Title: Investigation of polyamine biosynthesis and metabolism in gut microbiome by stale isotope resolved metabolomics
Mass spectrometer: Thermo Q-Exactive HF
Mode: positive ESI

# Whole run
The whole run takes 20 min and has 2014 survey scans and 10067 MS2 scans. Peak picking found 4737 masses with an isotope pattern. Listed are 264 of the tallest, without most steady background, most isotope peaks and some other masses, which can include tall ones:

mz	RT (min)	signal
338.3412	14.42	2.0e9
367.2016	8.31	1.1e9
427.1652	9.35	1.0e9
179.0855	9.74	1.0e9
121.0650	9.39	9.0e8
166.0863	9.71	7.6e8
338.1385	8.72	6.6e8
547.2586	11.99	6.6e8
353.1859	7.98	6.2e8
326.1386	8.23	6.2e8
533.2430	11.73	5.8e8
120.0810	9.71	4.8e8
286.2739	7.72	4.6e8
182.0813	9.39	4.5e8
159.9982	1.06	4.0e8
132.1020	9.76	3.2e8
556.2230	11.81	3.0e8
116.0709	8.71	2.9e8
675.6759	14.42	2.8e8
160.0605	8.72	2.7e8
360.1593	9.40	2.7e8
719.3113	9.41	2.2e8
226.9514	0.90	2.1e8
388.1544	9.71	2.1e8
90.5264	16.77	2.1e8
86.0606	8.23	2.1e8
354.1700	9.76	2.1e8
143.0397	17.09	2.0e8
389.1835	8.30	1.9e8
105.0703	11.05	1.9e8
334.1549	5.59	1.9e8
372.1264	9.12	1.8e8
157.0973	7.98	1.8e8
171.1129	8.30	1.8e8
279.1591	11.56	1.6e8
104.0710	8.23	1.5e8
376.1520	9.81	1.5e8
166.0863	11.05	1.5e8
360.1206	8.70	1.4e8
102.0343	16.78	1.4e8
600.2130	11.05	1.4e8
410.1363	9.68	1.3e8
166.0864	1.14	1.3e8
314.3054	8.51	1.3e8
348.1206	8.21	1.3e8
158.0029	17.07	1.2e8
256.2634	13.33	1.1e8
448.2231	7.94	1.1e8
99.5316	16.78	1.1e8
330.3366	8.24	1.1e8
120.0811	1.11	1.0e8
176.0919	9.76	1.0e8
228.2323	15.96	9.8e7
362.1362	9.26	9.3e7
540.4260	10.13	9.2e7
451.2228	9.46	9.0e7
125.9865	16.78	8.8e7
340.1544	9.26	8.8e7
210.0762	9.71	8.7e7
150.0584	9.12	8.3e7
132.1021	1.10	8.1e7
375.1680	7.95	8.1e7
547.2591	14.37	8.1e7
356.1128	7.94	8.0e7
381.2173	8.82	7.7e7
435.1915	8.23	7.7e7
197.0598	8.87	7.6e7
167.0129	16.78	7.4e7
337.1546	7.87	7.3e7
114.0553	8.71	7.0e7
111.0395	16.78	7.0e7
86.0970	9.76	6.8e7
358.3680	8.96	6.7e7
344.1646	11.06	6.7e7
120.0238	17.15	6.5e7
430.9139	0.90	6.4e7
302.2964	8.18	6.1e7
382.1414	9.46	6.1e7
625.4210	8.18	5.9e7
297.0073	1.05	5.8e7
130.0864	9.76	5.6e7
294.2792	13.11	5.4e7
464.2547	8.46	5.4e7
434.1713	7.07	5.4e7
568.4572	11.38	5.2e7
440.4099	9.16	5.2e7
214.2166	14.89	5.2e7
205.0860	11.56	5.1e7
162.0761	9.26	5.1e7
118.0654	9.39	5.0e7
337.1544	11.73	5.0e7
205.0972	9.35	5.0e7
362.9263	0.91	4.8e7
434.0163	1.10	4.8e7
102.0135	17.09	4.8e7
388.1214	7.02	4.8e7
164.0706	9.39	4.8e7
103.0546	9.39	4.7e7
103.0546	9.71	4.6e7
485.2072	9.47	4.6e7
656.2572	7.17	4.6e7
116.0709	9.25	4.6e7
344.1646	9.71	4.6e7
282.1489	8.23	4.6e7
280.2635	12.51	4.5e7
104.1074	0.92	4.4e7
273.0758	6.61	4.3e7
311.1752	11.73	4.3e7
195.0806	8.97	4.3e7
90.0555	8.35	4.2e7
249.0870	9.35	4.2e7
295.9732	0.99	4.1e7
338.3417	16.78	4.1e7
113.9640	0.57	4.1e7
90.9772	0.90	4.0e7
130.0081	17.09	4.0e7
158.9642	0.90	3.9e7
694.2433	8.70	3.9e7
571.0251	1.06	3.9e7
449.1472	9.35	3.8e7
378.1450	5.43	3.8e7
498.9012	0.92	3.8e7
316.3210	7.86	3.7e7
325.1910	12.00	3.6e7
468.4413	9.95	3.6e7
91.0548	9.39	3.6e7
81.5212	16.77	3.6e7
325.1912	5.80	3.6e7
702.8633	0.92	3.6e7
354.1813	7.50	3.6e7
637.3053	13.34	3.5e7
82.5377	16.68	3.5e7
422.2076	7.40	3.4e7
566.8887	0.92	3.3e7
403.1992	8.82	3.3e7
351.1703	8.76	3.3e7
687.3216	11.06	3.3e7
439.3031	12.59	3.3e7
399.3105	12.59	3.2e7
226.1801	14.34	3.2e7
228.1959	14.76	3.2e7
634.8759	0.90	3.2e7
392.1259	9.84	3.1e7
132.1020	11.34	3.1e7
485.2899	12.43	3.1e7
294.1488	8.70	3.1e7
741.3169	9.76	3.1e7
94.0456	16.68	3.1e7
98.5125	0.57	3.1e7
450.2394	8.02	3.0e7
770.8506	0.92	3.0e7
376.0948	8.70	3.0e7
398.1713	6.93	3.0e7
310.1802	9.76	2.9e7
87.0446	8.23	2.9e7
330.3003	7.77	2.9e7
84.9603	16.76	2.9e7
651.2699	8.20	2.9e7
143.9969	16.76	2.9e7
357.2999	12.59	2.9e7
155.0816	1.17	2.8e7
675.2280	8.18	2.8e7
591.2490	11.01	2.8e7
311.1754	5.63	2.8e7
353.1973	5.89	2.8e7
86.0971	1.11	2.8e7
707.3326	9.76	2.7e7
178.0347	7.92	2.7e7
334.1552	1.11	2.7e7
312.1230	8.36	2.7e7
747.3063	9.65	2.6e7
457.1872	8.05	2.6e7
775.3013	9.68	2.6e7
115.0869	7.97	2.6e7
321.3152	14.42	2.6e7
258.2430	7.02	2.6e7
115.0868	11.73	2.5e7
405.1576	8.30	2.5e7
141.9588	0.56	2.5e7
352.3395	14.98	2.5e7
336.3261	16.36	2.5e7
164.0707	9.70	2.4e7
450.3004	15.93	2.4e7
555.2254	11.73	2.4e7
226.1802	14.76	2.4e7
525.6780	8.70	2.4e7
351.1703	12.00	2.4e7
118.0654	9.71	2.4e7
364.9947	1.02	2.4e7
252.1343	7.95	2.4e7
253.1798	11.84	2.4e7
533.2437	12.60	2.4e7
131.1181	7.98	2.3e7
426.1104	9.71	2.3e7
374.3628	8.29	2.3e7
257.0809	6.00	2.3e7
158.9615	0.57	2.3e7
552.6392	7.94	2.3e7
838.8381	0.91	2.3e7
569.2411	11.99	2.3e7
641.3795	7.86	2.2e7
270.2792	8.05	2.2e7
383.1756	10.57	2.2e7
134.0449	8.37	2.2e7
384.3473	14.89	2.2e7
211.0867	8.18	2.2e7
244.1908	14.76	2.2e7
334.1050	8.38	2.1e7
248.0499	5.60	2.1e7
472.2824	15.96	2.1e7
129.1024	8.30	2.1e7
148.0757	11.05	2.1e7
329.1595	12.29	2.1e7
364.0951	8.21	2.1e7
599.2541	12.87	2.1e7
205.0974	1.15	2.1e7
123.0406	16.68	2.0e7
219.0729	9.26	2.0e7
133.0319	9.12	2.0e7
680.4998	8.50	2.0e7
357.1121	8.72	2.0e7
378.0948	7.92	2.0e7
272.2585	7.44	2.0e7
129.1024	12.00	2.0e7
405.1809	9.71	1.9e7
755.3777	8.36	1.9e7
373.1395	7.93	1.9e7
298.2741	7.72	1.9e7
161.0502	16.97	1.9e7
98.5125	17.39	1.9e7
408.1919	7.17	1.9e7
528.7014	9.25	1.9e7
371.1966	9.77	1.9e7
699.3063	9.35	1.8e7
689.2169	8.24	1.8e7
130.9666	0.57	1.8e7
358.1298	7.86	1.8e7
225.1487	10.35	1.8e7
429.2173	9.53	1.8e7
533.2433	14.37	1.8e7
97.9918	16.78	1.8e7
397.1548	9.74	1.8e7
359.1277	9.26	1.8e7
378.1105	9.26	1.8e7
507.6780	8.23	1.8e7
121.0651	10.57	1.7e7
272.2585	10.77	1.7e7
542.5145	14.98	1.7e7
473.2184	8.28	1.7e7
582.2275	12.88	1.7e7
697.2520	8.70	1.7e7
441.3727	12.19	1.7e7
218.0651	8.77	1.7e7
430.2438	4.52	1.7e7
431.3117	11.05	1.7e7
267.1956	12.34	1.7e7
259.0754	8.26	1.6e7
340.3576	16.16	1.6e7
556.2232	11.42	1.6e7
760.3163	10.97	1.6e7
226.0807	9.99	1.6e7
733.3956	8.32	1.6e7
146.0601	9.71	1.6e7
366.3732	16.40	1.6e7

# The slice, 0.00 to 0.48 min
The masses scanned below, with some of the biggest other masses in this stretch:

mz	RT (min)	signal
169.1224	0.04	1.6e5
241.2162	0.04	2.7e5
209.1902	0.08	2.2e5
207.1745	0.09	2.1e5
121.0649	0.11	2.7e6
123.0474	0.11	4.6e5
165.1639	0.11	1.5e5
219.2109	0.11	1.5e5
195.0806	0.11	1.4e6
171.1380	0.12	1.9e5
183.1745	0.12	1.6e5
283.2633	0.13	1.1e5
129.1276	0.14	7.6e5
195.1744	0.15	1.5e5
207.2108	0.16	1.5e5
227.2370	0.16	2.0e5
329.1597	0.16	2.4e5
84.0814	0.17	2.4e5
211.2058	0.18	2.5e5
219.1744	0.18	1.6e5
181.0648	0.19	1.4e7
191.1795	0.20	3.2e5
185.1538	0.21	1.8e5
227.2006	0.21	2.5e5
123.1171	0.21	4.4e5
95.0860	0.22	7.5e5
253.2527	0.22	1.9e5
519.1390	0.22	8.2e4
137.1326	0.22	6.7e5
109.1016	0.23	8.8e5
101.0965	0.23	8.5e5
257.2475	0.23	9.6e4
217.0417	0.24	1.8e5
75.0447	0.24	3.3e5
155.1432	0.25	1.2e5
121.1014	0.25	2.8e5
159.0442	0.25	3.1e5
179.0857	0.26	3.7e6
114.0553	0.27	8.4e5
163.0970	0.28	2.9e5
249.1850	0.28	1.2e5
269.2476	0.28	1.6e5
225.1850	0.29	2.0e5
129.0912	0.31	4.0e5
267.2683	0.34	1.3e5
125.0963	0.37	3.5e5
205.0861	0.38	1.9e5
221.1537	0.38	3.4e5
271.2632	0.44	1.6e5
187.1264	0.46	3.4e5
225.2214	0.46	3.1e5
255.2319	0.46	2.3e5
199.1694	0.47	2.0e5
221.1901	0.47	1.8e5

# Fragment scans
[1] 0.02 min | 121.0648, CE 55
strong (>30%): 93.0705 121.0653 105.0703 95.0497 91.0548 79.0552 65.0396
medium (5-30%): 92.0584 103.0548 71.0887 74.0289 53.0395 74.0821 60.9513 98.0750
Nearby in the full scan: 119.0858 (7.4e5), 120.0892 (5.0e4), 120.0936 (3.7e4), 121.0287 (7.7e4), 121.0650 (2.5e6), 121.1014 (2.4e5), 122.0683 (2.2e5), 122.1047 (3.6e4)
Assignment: Composition C8H9O+; not identified further. (p = 1.00).
Peak formulas, by exact mass: 53.0395 C4H5+ (loss of C4H4O); 65.0396 C5H5+ (loss of C3H4O); 79.0552 C6H7+ (loss of C2H2O); 91.0548 C7H7+ (loss of CH2O); 93.0705 C7H9+ (loss of CO); 95.0497 C6H7O+ (loss of C2H2); 103.0548 C8H7+ (loss of H2O); 121.0653 C8H9O+ (precursor)

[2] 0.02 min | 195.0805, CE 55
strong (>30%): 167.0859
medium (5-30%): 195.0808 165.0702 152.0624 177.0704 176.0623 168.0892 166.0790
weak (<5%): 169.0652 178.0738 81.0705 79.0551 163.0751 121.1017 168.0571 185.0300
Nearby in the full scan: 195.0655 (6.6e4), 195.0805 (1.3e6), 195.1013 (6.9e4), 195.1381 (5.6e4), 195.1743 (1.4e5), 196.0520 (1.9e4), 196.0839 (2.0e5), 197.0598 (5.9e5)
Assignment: Composition C14H11O+; not identified further. (p = 1.00).
Peak formulas, by exact mass: 152.0624 C12H8+•; 165.0702 C13H9+ (loss of CH2O); 167.0859 C13H11+ (loss of CO); 177.0704 C14H9+ (loss of H2O); 195.0808 C14H11O+ (precursor)

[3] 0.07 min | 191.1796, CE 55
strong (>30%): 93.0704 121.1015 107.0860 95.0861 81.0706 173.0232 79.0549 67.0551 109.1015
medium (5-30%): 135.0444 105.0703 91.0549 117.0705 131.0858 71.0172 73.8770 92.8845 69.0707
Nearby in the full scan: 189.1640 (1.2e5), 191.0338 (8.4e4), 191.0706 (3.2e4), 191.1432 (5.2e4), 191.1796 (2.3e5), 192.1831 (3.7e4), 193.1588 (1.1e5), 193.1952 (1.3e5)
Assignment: Composition C14H23+; not identified further. (p = 1.00).
Peak formulas, by exact mass: 67.0551 C5H7+; 69.0707 C5H9+; 79.0549 C6H7+; 81.0706 C6H9+; 91.0549 C7H7+; 93.0704 C7H9+ (loss of C7H14); 95.0861 C7H11+ (loss of C7H12); 105.0703 C8H9+ (loss of C6H14); 107.0860 C8H11+ (loss of C6H12); 109.1015 C8H13+ (loss of C6H10); 121.1015 C9H13+ (loss of C5H10)

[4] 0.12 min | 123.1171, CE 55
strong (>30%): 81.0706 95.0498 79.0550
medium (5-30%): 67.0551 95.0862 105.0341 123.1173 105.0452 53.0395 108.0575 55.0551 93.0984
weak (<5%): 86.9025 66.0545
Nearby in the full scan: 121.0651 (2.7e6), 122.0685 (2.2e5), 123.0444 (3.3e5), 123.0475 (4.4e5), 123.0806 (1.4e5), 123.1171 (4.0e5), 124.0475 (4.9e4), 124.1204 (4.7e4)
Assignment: Composition C9H15+; not identified further. (p = 0.98).
Peak formulas, by exact mass: 53.0395 C4H5+ (loss of C5H10); 55.0551 C4H7+ (loss of C5H8); 67.0551 C5H7+ (loss of C4H8); 79.0550 C6H7+ (loss of C3H8); 81.0706 C6H9+ (loss of C3H6); 95.0862 C7H11+ (loss of C2H4); 123.1173 C9H15+ (precursor)

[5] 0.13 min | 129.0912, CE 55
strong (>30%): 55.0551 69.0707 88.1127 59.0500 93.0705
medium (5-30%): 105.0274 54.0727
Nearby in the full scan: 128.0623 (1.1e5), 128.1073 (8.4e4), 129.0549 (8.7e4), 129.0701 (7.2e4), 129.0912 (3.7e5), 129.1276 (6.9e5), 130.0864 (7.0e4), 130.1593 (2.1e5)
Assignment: C7H13O2+; most likely C7H12O2 as [M+H]+. No structure assigned. (p = 0.97).
Peak formulas, by exact mass: 55.0551 C4H7+ (loss of C3H6O2); 59.0500 C3H7O+ (loss of C4H6O); 69.0707 C5H9+ (loss of C2H4O2); 93.0705 C7H9+ (loss of 2 H2O)
Structure candidates for C7H12O2 [M+H]+, most likely first: Cyclohexanecarboxylic acid, O=C(O)C1CCCCC1 (15%); 4-Heptenoic acid, CCC=CCCC(=O)O (6%); 5-propyloxolan-2-one, CCCC1CCC(=O)O1 (4%); other (75%)

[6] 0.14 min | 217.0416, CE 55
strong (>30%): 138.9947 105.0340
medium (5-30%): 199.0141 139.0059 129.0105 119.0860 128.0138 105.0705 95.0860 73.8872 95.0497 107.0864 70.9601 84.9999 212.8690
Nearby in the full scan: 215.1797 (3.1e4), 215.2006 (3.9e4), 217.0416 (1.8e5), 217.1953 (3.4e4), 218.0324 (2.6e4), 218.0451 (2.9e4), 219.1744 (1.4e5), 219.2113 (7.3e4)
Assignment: C13H10ClO+; most likely C13H9ClO as [M+H]+. No structure assigned. (p = 0.98). Class: Benzene and substituted derivatives.
Peak formulas, by exact mass: 95.0497 C6H7O+; 105.0340 C7H5O+; 129.0105 C6H6ClO+ (loss of C7H4); 138.9947 C7H4ClO+ (loss of C6H6)
Structure candidates for C13H9ClO [M+H]+, most likely first: 4-Chlorobenzophenone, O=C(c1ccccc1)c1ccc(Cl)cc1 (27%); (3-chlorophenyl)-phenylmethanone, O=C(c1ccccc1)c1cccc(Cl)c1 (10%); 2-Chlorobenzophenone, O=C(c1ccccc1)c1ccccc1Cl (9%); other (54%)

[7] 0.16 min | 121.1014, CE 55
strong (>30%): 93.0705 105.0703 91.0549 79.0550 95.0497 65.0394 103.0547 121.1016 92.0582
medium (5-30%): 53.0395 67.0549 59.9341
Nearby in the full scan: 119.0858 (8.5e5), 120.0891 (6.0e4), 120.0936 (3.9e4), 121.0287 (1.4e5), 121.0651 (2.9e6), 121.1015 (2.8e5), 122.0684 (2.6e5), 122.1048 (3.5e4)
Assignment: Composition C9H13+; not identified further. (p = 1.00).
Peak formulas, by exact mass: 53.0395 C4H5+ (loss of C5H8); 65.0394 C5H5+ (loss of C4H8); 67.0549 C5H7+ (loss of C4H6); 79.0550 C6H7+ (loss of C3H6); 91.0549 C7H7+ (loss of C2H6); 93.0705 C7H9+ (loss of C2H4); 105.0703 C8H9+ (loss of CH4); 121.1016 C9H13+ (precursor)
Structure candidates for C9H14O [M+H-H2O]+, most likely first: 2-methylocta-3,5,7-trien-2-ol, C=CC=CC=CC(C)(C)O (12%); nona-3,5,7-trien-2-ol, CC=CC=CC=CC(C)O (9%); 2,6-dimethylhept-5-en-3-yn-2-ol, CC(C)=CC#CC(C)(C)O (4%); other (75%)

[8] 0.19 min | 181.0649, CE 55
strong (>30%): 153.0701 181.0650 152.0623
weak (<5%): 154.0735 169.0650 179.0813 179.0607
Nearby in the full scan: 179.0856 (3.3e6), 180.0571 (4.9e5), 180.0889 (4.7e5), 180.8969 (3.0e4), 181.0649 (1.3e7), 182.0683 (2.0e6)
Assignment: Composition C13H9O+; not identified further. (p = 1.00).
Peak formulas, by exact mass: 152.0623 C12H8+•; 153.0701 C12H9+ (loss of CO); 181.0650 C13H9O+ (precursor)

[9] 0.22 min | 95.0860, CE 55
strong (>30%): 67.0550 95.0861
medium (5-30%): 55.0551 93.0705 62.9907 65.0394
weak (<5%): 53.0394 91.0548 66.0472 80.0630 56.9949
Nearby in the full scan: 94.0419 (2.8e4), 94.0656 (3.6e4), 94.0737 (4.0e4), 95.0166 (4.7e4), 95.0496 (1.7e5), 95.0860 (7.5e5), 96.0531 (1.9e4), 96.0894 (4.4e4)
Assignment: Composition C7H11+; not identified further. (p = 1.00).
Peak formulas, by exact mass: 53.0394 C4H5+ (loss of C3H6); 55.0551 C4H7+ (loss of C3H4); 65.0394 C5H5+ (loss of C2H6); 67.0550 C5H7+ (loss of C2H4); 95.0861 C7H11+ (precursor)

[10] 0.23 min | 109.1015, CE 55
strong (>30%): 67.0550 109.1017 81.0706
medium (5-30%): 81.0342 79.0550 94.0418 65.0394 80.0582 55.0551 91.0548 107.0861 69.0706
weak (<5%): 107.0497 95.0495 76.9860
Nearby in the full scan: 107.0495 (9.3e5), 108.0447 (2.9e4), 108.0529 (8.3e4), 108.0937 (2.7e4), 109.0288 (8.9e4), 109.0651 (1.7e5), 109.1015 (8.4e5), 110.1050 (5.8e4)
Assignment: Composition C8H13+; not identified further. (p = 1.00).
Peak formulas, by exact mass: 55.0551 C4H7+ (loss of C4H6); 65.0394 C5H5+ (loss of C3H8); 67.0550 C5H7+ (loss of C3H6); 69.0706 C5H9+ (loss of C3H4); 79.0550 C6H7+ (loss of C2H6); 81.0706 C6H9+ (loss of C2H4); 109.1017 C8H13+ (precursor)

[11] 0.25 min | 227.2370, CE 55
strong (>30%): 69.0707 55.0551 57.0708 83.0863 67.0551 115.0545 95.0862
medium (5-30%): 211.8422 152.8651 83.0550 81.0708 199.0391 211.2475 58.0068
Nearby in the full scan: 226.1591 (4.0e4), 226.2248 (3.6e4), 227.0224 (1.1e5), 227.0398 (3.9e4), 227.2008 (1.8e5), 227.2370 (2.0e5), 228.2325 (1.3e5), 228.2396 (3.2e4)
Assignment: C15H31O+; most likely C15H30O as [M+H]+. No structure assigned. (p = 0.92).
Peak formulas, by exact mass: 55.0551 C4H7+; 57.0708 C4H9+; 67.0551 C5H7+; 69.0707 C5H9+; 81.0708 C6H9+; 83.0863 C6H11+; 95.0862 C7H11+

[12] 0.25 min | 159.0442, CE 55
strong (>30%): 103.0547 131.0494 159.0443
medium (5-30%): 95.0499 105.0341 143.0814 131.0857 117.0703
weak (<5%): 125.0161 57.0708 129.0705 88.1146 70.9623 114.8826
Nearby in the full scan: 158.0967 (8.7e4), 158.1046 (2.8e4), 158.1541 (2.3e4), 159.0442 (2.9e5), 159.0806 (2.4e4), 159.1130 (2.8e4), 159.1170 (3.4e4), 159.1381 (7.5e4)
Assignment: Composition C10H7O2+; not identified further. (p = 1.00).
Peak formulas, by exact mass: 103.0547 C8H7+ (loss of C2O2); 105.0341 C7H5O+ (loss of C3H2O); 131.0494 C9H7O+ (loss of CO); 159.0443 C10H7O2+ (precursor)

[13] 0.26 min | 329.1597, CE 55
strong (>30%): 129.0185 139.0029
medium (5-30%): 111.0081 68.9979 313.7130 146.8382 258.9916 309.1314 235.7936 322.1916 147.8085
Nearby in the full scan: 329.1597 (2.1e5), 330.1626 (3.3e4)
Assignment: Composition C16H25O7+; not identified further. (p = 0.99). Class: Carboxylic acids and derivatives.
Peak formulas, by exact mass: 68.9979 C3HO2+; 111.0081 C5H3O3+; 129.0185 C5H5O4+
Structure candidates for C16H26O8 [M+H-H2O]+, most likely first: CCCCCCCCOC(=O)CC(O)(CC(=O)OC(C)=O)C(=O)O (10%); CCCCOC(=O)CC(O)(CC(=O)OCCCC)C(=O)OC(C)=O (9%); CCCCOC(=O)CC(O)(CC(=O)OC(C)=O)C(=O)OCCCC (9%); 3-acetyloxycarbonyl-3-hydroxy-5-octoxy-5-oxopentanoic acid, CCCCCCCCOC(=O)CC(O)(CC(=O)O)C(=O)OC(C)=O (5%); CCCCC(CC)COC(=O)CC(O)(CC(=O)OC(C)=O)C(=O)O (5%); other (62%)

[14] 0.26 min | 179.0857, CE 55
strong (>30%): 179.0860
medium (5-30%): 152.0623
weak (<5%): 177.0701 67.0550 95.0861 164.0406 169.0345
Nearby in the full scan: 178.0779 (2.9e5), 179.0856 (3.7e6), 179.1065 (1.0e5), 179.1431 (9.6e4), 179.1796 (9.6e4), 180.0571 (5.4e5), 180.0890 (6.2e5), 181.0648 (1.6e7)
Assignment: Composition C14H11+; not identified further. May be an in-source fragment. (p = 1.00).
Peak formulas, by exact mass: 152.0623 C12H8+•; 179.0860 C14H11+ (precursor)

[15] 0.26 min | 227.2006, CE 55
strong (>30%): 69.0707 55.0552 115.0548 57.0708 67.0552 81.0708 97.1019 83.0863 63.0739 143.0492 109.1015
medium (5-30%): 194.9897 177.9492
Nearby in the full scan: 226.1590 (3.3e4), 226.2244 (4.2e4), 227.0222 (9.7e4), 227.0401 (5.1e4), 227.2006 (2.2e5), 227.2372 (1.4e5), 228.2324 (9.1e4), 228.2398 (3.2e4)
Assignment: C14H27O2+; most likely C14H26O2 as [M+H]+. No structure assigned. (p = 0.94). Class: Fatty Acyls.
Peak formulas, by exact mass: 55.0552 C4H7+; 57.0708 C4H9+; 67.0552 C5H7+; 69.0707 C5H9+; 81.0708 C6H9+; 83.0863 C6H11+; 97.1019 C7H13+; 109.1015 C8H13+
Structure candidates for C14H26O2 [M+H]+, most likely first: 9E-Dodecenyl acetate, CCC=CCCCCCCCCOC(C)=O (17%); other (83%)

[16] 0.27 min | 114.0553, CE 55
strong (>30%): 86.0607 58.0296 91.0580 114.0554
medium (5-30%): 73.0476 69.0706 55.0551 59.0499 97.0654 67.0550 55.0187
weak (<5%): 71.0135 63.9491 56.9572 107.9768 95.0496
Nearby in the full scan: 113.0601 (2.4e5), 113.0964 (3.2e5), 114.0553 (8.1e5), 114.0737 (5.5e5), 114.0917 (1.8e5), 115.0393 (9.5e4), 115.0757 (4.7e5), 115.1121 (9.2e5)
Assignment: Composition C5H8NO2+; not identified further. (p = 0.98).
Peak formulas, by exact mass: 55.0187 C3H3O+ (loss of C2H5NO); 55.0551 C4H7+ (loss of CHNO2); 58.0296 C2H4NO+ (loss of C3H4O); 59.0499 C3H7O+ (loss of C2HNO); 86.0607 C4H8NO+ (loss of CO); 114.0554 C5H8NO2+ (precursor)
Structure candidates, most likely first: 4-(methylamino)-4-oxobutanoic acid, CNC(=O)CCC(=O)O as [M+H-H2O]+ (18%); N-Methylsuccinimide, CN1C(=O)CCC1=O as [M+H]+ (6%); other (76%)

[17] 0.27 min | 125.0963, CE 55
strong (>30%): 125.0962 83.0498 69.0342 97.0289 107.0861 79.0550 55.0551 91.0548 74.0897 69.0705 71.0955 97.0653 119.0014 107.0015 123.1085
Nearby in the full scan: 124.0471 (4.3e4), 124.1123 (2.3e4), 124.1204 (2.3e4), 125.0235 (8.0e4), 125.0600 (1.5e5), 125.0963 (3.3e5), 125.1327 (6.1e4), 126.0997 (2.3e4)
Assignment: Composition C8H13O+; not identified further. (p = 0.99).
Peak formulas, by exact mass: 55.0551 C4H7+ (loss of C4H6O); 69.0342 C4H5O+ (loss of C4H8); 69.0705 C5H9+ (loss of C3H4O); 79.0550 C6H7+ (loss of C2H6O); 83.0498 C5H7O+ (loss of C3H6); 91.0548 C7H7+; 97.0653 C6H9O+ (loss of C2H4); 107.0861 C8H11+ (loss of H2O); 125.0962 C8H13O+ (precursor)

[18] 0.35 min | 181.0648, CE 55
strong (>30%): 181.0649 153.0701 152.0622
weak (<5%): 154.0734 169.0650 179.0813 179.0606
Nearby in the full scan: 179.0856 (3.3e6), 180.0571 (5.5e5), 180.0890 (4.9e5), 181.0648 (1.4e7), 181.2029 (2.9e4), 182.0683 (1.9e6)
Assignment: Composition C13H9O+; not identified further. (p = 1.00).
Peak formulas, by exact mass: 152.0622 C12H8+•; 153.0701 C12H9+ (loss of CO); 181.0649 C13H9O+ (precursor)

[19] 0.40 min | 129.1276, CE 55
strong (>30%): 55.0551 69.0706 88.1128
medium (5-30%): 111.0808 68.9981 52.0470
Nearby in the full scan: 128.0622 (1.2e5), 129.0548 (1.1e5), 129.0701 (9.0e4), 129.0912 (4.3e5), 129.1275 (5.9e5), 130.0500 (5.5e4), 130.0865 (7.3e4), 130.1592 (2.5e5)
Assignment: C8H17O+; most likely C8H16O as [M+H]+. No structure assigned. (p = 0.95).
Peak formulas, by exact mass: 55.0551 C4H7+ (loss of C4H10O); 69.0706 C5H9+ (loss of C3H8O)

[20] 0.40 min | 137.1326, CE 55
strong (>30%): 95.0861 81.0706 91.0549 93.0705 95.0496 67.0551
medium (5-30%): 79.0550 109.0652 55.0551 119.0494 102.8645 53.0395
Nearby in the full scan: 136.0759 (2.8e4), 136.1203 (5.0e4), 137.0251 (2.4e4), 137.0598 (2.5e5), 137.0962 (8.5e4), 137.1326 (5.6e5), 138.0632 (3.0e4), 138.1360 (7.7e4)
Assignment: Composition C10H17+; not identified further. (p = 1.00). Class: Unsaturated hydrocarbons.
Peak formulas, by exact mass: 53.0395 C4H5+ (loss of C6H12); 55.0551 C4H7+ (loss of C6H10); 67.0551 C5H7+ (loss of C5H10); 79.0550 C6H7+ (loss of C4H10); 81.0706 C6H9+ (loss of C4H8); 93.0705 C7H9+ (loss of C3H8); 95.0861 C7H11+ (loss of C3H6)

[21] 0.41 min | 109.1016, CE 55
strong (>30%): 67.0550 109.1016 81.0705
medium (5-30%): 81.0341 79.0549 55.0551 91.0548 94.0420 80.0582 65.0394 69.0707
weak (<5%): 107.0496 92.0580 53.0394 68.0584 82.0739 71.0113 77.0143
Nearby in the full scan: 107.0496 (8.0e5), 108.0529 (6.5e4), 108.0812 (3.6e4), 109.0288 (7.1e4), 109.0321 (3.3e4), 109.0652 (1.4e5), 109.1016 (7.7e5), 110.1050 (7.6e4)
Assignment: Composition C8H13+; not identified further. (p = 1.00).
Peak formulas, by exact mass: 53.0394 C4H5+ (loss of C4H8); 55.0551 C4H7+ (loss of C4H6); 65.0394 C5H5+ (loss of C3H8); 67.0550 C5H7+ (loss of C3H6); 69.0707 C5H9+ (loss of C3H4); 79.0549 C6H7+ (loss of C2H6); 81.0705 C6H9+ (loss of C2H4); 109.1016 C8H13+ (precursor)

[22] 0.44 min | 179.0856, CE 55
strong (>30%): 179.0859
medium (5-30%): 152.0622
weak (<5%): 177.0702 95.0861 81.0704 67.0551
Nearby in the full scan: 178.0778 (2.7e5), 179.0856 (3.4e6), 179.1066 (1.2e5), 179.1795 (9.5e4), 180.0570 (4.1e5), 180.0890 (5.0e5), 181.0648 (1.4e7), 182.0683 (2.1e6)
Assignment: Composition C14H11+; not identified further. (p = 1.00).
Peak formulas, by exact mass: 152.0622 C12H8+•; 179.0859 C14H11+ (precursor)

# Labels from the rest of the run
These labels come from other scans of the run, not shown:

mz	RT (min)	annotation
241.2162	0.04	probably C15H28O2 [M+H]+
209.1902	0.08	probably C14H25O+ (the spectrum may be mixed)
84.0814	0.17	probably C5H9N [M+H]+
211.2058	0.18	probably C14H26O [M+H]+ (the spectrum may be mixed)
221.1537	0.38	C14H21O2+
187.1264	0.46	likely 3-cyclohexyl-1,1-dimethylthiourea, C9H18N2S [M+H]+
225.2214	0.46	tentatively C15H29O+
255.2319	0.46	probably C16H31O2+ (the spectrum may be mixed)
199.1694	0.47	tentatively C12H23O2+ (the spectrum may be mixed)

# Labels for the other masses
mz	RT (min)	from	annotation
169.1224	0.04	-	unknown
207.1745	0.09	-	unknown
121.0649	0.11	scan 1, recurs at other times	C8H9O+ (perhaps background, or a peak's tail)
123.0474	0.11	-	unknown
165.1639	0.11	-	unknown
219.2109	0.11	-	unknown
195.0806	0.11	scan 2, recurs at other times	C14H11O+ (perhaps background, or a peak's tail)
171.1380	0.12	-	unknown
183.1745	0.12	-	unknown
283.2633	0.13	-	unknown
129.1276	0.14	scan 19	probably C8H16O [M+H]+
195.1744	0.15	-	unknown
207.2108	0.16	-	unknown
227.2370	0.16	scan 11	probably C15H30O [M+H]+
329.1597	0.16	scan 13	C16H25O7+
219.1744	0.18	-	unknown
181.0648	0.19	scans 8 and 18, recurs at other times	C13H9O+ (perhaps background, or a peak's tail)
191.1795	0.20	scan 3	C14H23+
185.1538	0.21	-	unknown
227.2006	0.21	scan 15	probably C14H26O2 [M+H]+
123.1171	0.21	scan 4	C9H15+
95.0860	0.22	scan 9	C7H11+
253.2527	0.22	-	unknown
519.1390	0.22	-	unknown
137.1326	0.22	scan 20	C10H17+
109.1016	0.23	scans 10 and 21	C8H13+
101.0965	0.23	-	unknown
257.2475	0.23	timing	probably [2M+H]+ of the molecule that gives 129.1276 (C8H16O)
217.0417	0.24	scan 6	probably C13H9ClO [M+H]+
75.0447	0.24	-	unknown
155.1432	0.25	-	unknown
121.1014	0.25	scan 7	C9H13+
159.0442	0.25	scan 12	C10H7O2+
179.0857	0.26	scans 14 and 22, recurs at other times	C14H11+ (perhaps background, or a peak's tail)
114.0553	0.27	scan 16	C5H8NO2+
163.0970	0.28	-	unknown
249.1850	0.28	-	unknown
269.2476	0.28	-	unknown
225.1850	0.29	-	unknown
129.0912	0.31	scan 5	probably C7H12O2 [M+H]+
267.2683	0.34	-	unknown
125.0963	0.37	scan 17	C8H13O+
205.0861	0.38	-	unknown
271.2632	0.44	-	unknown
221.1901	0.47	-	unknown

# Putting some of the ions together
- At 0.14 min, 2 masses probably come from one molecule, C8H16O: 129.1276 [M+H]+ and 257.2475 [2M+H]+.